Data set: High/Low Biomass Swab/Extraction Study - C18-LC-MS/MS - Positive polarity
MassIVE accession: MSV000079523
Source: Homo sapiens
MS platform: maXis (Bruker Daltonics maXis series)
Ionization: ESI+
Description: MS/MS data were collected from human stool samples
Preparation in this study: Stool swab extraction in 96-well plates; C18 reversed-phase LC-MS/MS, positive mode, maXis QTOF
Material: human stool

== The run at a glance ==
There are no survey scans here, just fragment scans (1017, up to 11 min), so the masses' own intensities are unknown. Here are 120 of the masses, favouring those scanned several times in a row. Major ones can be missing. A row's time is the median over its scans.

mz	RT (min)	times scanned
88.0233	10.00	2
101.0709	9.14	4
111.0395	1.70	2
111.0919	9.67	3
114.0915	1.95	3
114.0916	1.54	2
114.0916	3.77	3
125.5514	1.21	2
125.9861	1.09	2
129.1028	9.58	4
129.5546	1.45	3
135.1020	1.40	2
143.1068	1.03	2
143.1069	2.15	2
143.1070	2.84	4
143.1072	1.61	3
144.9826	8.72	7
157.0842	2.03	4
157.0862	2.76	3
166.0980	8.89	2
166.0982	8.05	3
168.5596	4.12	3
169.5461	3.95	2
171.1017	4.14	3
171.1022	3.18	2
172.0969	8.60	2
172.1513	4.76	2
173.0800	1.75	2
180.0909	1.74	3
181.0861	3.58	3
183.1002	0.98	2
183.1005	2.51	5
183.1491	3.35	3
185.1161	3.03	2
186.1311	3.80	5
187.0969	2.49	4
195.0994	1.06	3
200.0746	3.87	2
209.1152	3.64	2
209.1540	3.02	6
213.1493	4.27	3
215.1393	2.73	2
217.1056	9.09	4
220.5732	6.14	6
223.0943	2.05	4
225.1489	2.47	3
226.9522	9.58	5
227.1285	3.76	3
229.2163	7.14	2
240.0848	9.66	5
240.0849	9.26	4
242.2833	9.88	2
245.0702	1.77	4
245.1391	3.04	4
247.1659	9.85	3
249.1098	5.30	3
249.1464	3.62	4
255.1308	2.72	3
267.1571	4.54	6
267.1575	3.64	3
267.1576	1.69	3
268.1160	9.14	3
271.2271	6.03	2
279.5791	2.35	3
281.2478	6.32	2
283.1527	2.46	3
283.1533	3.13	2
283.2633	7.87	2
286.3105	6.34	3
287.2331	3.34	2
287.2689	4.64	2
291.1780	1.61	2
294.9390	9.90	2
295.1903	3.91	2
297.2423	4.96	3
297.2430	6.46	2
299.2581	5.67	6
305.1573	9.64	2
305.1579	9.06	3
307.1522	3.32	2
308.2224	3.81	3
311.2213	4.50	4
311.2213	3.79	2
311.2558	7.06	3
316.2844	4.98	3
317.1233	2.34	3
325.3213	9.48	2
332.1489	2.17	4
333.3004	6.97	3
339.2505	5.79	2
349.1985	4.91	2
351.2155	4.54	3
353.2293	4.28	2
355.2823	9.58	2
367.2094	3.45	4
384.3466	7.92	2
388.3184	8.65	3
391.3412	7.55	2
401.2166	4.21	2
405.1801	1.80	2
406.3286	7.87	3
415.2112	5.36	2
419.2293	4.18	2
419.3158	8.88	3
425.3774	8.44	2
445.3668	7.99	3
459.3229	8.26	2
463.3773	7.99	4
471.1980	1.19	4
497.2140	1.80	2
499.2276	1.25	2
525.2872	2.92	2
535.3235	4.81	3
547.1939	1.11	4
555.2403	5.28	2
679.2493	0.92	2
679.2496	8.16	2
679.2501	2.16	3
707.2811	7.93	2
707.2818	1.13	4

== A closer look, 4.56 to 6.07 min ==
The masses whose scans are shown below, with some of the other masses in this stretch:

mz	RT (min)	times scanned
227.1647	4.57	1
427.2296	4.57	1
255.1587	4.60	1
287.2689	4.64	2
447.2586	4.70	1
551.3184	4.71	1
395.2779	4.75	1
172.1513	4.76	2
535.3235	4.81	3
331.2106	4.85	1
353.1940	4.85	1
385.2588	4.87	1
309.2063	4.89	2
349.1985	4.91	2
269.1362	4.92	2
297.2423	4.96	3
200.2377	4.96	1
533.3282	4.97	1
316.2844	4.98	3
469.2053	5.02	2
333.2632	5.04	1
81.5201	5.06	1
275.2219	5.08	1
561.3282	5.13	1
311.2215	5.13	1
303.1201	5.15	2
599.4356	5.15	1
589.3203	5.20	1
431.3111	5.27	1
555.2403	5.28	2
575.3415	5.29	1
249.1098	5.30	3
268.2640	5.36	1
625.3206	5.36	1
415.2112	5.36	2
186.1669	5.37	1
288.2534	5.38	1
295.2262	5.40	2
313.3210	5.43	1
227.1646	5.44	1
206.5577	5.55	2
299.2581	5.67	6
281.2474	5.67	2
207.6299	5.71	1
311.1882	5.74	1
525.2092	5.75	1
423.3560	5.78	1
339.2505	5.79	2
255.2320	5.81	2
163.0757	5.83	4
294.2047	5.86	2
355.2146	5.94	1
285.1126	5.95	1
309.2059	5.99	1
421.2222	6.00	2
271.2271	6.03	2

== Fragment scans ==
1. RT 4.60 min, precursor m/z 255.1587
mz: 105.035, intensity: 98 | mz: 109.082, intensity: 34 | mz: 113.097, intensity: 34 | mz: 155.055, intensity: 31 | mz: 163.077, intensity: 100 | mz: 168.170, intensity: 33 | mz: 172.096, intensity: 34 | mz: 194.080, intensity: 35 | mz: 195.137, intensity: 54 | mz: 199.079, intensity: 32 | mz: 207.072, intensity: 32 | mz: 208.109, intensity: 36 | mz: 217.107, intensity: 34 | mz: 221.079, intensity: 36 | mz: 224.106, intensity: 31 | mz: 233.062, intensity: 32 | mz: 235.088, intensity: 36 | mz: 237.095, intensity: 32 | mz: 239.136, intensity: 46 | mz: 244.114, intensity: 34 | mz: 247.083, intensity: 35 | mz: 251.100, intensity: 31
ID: Mass differences fit C2H4O2 to 195.137. Fragments with one fitting formula: 113.097 C7H13O+.

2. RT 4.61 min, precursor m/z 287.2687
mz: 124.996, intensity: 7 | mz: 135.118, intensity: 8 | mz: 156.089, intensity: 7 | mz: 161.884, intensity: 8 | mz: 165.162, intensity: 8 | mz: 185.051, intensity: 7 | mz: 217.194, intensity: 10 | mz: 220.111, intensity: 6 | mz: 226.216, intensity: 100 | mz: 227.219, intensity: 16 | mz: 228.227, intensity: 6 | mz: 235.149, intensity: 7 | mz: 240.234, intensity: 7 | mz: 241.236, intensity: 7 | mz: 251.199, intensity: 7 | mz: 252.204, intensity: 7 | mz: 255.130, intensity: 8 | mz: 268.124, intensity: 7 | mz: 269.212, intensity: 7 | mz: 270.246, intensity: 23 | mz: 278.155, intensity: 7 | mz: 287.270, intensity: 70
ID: Ion formula probably C16H35N2O2+. Confidence 0.57.
Annotated peaks: 135.118 C10H15+ | 226.216 C14H28NO+ (loss of C2H7NO) | 240.234 C15H30NO+ (loss of CH5NO) | 287.270 C16H35N2O2+ (precursor)

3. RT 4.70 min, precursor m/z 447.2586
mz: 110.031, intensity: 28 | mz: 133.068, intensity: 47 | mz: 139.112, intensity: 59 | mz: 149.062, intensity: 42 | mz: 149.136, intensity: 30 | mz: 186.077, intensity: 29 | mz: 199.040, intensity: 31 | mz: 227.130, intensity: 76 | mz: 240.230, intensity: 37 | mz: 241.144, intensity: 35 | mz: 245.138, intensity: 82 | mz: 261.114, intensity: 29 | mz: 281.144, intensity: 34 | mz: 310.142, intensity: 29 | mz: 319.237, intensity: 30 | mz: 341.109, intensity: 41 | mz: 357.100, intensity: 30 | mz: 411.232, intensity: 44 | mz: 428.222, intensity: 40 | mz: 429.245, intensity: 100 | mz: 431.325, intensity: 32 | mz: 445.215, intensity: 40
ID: Ion formula probably C22H39O9+. A better scan would help confirm this. Much of the strong signal is not assigned to this ion.

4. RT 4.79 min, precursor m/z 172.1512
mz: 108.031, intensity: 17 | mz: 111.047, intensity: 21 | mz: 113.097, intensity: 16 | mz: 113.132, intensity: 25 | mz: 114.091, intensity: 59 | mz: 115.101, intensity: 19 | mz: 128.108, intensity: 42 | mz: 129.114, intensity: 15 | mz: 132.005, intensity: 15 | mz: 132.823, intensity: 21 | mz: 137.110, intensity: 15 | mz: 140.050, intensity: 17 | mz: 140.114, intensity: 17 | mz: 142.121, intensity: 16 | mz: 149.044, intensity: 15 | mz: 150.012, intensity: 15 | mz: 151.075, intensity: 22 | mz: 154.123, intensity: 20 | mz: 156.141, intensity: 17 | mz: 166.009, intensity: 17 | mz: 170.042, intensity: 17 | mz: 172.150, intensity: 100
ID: No annotation.

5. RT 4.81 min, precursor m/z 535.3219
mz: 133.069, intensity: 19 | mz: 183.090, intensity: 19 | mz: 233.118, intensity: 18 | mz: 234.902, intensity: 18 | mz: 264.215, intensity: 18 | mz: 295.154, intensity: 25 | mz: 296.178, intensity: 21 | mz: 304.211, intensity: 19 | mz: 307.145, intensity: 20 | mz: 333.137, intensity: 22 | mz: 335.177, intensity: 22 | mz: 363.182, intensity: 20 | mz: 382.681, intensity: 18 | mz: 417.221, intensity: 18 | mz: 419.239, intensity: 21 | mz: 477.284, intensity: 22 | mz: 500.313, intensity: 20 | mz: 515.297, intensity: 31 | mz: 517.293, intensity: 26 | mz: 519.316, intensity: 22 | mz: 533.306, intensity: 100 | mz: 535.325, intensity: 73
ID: No confident match or formula.

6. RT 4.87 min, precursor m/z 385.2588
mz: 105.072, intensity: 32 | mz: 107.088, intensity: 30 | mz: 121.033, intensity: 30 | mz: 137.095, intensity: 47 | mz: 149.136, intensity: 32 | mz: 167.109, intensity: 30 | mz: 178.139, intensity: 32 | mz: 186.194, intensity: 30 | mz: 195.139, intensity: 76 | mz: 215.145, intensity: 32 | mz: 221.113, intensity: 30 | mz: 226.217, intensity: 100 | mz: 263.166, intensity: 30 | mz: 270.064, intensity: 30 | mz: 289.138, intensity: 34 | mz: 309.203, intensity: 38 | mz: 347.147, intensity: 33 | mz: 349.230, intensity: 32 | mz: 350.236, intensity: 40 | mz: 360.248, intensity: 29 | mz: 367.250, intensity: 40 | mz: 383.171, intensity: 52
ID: Ion formula probably C21H37O6+. A better scan would help confirm this. Much of the strong signal is not assigned to this ion.

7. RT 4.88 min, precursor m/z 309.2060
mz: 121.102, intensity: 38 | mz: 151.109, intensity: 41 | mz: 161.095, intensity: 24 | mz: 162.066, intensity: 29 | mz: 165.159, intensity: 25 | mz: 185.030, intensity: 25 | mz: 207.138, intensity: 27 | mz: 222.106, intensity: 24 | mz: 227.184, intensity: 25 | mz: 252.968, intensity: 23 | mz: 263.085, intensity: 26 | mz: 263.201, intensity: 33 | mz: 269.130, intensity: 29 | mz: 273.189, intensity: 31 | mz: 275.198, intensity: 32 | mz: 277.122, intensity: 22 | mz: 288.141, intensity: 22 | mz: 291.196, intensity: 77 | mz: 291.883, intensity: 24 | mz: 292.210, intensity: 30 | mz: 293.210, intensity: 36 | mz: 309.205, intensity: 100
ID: Ion formula probably C18H29O4+. Much of the strong signal is not assigned to this ion.

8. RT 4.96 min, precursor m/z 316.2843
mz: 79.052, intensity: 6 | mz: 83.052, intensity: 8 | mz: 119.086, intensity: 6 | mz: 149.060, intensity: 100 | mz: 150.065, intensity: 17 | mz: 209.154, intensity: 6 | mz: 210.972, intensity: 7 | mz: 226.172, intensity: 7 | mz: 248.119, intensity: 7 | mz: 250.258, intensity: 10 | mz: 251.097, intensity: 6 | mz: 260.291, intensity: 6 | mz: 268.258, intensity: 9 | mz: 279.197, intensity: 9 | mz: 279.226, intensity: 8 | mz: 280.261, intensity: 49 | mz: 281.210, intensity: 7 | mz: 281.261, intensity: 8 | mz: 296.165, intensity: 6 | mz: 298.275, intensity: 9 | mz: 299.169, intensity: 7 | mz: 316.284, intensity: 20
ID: Ion formula probably C18H38NO3+.

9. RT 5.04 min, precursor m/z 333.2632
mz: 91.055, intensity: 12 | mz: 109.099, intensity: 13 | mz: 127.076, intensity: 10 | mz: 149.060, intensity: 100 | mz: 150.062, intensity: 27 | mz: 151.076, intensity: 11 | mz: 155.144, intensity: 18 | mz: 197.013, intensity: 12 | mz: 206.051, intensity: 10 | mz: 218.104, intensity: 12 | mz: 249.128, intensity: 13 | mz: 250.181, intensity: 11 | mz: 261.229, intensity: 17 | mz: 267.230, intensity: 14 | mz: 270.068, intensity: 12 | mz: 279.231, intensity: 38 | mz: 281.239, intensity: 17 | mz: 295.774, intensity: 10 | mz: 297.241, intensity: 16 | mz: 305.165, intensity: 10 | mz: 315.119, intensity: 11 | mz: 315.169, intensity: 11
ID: Ion formula probably C18H37O5+. A better scan would help confirm this.

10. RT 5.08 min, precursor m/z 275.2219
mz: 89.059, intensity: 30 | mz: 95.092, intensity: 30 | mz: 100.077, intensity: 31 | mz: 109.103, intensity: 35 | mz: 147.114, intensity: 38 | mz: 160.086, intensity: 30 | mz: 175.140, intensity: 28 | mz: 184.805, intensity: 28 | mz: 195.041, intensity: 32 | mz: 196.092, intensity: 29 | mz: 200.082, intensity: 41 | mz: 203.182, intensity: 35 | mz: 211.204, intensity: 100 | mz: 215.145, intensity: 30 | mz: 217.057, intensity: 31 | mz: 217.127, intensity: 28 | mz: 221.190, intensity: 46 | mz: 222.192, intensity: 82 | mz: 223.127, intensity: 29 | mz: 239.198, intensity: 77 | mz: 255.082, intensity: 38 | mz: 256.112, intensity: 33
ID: Ion formula probably C15H31O4+. Much of the strong signal is not assigned to this ion.

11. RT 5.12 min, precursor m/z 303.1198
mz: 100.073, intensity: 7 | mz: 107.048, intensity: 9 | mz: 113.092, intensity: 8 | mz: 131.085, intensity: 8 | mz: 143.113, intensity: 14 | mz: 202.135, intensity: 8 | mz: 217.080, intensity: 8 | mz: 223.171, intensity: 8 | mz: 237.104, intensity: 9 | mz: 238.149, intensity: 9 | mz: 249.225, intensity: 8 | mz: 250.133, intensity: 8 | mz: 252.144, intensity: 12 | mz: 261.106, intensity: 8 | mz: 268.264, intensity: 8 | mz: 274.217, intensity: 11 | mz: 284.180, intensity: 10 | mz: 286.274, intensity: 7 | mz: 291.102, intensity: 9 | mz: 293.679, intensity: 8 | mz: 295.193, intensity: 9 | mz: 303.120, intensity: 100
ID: The ion is C15H20NaO5+. This ion alone may not settle the call.

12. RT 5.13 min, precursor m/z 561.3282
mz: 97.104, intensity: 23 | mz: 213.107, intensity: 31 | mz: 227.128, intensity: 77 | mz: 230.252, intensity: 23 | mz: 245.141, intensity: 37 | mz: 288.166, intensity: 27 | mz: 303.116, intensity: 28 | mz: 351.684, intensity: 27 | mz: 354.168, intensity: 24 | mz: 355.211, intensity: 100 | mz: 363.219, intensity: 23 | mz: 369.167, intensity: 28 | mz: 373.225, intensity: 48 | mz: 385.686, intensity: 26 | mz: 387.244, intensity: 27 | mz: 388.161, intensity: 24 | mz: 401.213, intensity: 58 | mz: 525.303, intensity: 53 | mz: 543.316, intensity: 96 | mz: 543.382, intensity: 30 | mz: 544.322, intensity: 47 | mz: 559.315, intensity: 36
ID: The ion is C28H49O11+. A better scan would help confirm this.

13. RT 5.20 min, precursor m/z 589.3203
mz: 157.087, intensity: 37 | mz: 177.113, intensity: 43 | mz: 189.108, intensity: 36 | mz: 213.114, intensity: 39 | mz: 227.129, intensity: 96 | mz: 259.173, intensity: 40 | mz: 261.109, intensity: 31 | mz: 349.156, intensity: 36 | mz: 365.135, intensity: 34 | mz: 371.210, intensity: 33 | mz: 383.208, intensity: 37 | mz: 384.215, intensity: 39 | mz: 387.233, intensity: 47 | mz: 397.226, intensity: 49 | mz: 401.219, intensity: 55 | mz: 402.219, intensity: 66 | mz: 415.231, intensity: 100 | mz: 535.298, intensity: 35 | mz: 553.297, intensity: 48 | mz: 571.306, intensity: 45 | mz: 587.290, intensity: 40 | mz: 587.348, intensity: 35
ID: Ion formula probably C29H49O12+.
Annotated peaks: 157.087 C8H13O3+ | 177.113 C8H17O4+ | 213.114 C11H17O4+ | 227.129 C12H19O4+ | 371.210 C19H31O7+ | 383.208 C20H31O7+ | 397.226 C21H33O7+ | 401.219 C20H33O8+ | 415.231 C21H35O8+ | 553.297 C29H45O10+ (loss of 2 H2O)

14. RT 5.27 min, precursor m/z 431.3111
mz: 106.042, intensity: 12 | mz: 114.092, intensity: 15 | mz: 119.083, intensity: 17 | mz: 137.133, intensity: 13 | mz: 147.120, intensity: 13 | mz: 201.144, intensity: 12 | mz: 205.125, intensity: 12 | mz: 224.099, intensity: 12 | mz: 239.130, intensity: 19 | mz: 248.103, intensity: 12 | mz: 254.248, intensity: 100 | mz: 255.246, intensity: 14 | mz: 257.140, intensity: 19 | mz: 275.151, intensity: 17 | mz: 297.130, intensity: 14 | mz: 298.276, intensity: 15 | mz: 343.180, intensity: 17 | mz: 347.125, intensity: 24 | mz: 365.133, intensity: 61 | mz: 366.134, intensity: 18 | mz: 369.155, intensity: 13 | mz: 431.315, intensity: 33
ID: Fragments with one fitting formula: 137.133 C10H17+, 114.092 C6H12NO+.

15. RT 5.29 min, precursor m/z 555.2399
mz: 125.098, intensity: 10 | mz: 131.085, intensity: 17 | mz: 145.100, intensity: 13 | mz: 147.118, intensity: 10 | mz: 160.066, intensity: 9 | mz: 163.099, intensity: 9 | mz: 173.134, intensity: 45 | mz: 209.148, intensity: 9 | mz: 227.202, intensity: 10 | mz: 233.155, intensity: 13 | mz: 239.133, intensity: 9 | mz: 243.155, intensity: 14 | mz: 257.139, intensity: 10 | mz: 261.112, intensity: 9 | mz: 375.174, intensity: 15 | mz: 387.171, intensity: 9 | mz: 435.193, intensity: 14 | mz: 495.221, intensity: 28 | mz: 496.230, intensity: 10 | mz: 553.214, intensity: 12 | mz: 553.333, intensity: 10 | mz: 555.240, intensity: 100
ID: Mass differences fit C2H4O2 to 495.221, C6H12O6 to 375.174. Fragments with one fitting formula: 147.118 C11H15+.

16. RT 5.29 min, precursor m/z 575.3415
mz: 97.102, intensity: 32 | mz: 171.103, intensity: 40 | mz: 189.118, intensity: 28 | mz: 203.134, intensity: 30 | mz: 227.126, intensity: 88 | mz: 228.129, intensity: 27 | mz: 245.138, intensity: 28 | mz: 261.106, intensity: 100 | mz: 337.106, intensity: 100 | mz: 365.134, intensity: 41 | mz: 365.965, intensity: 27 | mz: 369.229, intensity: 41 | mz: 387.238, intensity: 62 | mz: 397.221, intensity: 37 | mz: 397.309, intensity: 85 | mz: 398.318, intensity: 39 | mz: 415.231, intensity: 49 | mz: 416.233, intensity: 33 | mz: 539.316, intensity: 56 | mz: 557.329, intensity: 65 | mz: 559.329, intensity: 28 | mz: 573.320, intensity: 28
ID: Ion formula probably C29H51O11+. A better scan would help confirm this.

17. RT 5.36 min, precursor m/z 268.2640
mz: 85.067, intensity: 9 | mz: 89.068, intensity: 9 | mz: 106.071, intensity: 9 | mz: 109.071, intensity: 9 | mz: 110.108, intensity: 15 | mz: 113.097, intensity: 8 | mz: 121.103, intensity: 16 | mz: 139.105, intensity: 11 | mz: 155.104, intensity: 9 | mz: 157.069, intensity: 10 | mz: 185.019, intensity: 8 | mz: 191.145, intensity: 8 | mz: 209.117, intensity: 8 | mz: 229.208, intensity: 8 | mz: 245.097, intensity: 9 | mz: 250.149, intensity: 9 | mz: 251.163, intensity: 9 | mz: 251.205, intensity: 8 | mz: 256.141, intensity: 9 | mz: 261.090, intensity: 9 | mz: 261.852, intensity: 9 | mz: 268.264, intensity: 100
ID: Ion formula probably C17H34NO+. A better scan would help confirm this.

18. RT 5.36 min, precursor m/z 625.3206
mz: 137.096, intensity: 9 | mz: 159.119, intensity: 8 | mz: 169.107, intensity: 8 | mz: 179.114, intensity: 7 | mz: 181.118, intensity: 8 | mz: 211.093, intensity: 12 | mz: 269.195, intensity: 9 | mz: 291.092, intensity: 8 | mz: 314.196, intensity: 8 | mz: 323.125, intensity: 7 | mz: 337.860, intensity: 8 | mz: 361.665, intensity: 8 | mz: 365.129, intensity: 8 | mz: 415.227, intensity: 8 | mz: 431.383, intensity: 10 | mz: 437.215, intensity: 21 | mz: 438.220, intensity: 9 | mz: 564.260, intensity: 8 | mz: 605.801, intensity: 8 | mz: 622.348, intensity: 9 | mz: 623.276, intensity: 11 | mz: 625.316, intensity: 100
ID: Ion formula probably C30H50NaO12+.
Annotated peaks: 137.096 C9H13O+ | 181.118 C9H18NaO2+ | 211.093 C9H16NaO4+ | 291.092 C8H19O11+ | 415.227 C19H36NaO8+ | 625.316 C30H50NaO12+ (precursor)

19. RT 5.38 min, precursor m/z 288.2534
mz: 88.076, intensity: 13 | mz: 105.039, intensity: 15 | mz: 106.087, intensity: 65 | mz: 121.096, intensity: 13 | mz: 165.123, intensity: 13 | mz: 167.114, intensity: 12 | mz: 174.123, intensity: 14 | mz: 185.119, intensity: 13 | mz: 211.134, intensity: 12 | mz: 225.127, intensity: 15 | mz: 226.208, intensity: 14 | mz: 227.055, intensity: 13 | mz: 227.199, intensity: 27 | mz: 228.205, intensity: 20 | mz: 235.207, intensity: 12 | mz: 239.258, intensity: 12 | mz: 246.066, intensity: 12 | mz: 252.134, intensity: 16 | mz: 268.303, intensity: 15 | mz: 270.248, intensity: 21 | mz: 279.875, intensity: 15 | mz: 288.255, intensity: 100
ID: Tentatively Lauryl diethanolamide, CCCCCCCCCCCC(=O)N(CCO)CCO or a related isomer (C16H33NO3, [M+H]+). Much of the strong signal is not assigned to this ion.

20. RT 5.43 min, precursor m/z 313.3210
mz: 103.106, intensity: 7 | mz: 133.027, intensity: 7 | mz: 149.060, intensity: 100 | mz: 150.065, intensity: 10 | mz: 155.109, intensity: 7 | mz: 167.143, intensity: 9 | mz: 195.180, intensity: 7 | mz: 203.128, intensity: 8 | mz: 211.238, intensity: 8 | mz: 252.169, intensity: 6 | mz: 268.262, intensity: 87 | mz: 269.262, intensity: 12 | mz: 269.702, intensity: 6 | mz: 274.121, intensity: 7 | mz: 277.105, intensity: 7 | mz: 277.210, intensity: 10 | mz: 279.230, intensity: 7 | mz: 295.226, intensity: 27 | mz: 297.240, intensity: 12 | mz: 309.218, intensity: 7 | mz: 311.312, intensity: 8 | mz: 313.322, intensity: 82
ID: Mass differences fit C2H7N to 268.262.

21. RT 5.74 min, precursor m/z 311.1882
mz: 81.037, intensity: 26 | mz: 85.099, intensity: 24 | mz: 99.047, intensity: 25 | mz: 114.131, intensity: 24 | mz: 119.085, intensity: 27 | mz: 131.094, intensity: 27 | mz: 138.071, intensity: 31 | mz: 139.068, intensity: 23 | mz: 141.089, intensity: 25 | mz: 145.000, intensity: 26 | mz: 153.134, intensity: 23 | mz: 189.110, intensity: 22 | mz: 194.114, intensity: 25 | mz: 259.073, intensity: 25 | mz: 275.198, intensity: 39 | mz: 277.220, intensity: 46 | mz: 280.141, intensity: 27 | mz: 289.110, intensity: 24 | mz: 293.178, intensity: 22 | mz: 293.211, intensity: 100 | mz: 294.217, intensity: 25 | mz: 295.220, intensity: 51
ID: Mass differences fit H2O to 293.178.

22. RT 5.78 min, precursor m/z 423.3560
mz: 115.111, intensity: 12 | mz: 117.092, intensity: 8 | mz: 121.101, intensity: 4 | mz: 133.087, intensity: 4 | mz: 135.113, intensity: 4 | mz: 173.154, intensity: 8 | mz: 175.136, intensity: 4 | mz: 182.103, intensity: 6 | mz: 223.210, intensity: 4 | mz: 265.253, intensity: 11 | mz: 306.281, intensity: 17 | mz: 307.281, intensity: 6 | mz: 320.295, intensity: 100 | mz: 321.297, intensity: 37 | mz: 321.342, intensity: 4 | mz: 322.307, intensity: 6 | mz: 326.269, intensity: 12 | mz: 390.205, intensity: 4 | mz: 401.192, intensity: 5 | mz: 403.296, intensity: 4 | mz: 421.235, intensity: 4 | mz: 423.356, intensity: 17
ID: Ion formula probably C25H47N2O3+. A better scan would help confirm this. Confidence 0.69.
Structure candidates for C25H46N2O3 [M+H]+, most likely first: 0.34 CCCCCC=CCC=CCCCCCCCC(=O)NCCC[N+](C)(C)CC(=O)[O-] | 0.66 other
Annotated peaks: 115.111 C7H15O+ | 117.092 C6H13O2+ | 121.101 C9H13+ | 173.154 C10H21O2+ | 265.253 C18H33O+ | 306.281 C20H36NO+ | 320.295 C21H38NO+ | 326.269 C19H36NO3+ (loss of C6H11N) | 423.356 C25H47N2O3+ (precursor)

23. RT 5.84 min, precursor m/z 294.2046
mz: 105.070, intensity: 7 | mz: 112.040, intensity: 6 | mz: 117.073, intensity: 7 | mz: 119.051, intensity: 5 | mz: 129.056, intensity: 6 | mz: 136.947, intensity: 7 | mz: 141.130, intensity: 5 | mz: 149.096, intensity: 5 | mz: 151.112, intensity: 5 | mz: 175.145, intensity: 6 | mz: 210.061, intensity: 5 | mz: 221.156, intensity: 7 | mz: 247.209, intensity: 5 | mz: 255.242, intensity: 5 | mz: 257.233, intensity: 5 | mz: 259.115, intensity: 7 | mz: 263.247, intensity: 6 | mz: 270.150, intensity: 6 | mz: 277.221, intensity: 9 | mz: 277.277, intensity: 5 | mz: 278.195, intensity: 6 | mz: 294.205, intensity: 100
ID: Ion formula probably C15H29NNaO3+. This ion alone may not settle the call.

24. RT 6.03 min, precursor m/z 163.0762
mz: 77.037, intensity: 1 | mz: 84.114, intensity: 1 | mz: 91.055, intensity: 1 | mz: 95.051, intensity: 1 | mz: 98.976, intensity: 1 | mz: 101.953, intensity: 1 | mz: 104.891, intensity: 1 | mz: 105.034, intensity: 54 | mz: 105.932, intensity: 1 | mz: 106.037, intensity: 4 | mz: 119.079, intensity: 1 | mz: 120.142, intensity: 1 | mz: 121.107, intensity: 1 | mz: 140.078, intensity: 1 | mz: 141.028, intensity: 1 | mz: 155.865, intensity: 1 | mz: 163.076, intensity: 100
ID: Ion formula probably C10H11O2+. A better scan would help confirm this. Confidence 0.82.
Structure candidates for C10H10O2 [M+H]+, most likely first: 0.35 Allyl benzoate, C=CCOC(=O)c1ccccc1 | 0.12 Benzoylacetone, CC(=O)CC(=O)c1ccccc1 | 0.53 other
Annotated peaks: 105.034 C7H5O+ (loss of C3H6O) | 163.076 C10H11O2+ (precursor)

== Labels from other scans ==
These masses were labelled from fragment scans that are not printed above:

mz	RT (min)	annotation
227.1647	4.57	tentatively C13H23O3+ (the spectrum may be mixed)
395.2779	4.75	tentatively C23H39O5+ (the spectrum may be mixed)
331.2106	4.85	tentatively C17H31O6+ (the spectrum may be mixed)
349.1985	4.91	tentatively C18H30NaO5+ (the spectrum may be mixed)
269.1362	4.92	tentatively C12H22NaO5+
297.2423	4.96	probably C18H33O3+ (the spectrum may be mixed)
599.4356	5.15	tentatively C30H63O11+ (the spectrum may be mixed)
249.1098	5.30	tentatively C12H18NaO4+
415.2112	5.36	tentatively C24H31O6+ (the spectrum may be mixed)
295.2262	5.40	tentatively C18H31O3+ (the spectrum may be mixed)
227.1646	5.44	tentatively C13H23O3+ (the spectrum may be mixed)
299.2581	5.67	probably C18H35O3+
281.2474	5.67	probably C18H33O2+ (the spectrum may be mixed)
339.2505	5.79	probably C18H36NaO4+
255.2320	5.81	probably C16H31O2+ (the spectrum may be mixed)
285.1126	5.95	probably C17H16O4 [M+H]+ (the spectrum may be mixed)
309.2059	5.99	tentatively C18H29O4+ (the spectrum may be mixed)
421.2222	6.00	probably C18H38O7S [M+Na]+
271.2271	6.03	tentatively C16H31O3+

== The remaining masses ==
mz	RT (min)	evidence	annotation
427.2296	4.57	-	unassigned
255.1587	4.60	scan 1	unassigned
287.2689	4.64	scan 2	tentatively C16H35N2O2+
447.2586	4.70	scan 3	tentatively C22H39O9+ (the spectrum may be mixed)
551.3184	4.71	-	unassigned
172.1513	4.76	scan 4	unassigned
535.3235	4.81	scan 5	unassigned
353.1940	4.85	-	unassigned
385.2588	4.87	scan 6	tentatively C21H37O6+ (the spectrum may be mixed)
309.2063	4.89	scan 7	tentatively C18H29O4+ (the spectrum may be mixed)
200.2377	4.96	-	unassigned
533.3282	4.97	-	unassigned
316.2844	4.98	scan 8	tentatively C18H38NO3+
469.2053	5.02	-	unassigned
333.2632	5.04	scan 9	tentatively C18H37O5+
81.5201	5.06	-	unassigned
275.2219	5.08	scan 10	tentatively C15H31O4+ (the spectrum may be mixed)
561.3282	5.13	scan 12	probably C28H49O11+
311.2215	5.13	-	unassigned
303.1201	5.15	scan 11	probably C15H20NaO5+
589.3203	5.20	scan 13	tentatively C29H49O12+
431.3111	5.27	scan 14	unassigned
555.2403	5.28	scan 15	unassigned
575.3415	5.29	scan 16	tentatively C29H51O11+
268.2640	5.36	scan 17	tentatively C17H34NO+
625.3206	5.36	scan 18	tentatively C30H50NaO12+
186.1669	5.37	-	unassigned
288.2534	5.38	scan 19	tentatively Lauryl diethanolamide or an isomer, C16H33NO3 [M+H]+ (the spectrum may be mixed), usually a lab contaminant
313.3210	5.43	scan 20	unassigned
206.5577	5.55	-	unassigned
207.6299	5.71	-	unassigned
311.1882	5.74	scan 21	unassigned
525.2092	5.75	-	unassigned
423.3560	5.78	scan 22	tentatively C25H47N2O3+
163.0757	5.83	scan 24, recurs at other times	tentatively C10H11O2+ (perhaps background, or a peak's tail)
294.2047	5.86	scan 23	tentatively C15H29NNaO3+
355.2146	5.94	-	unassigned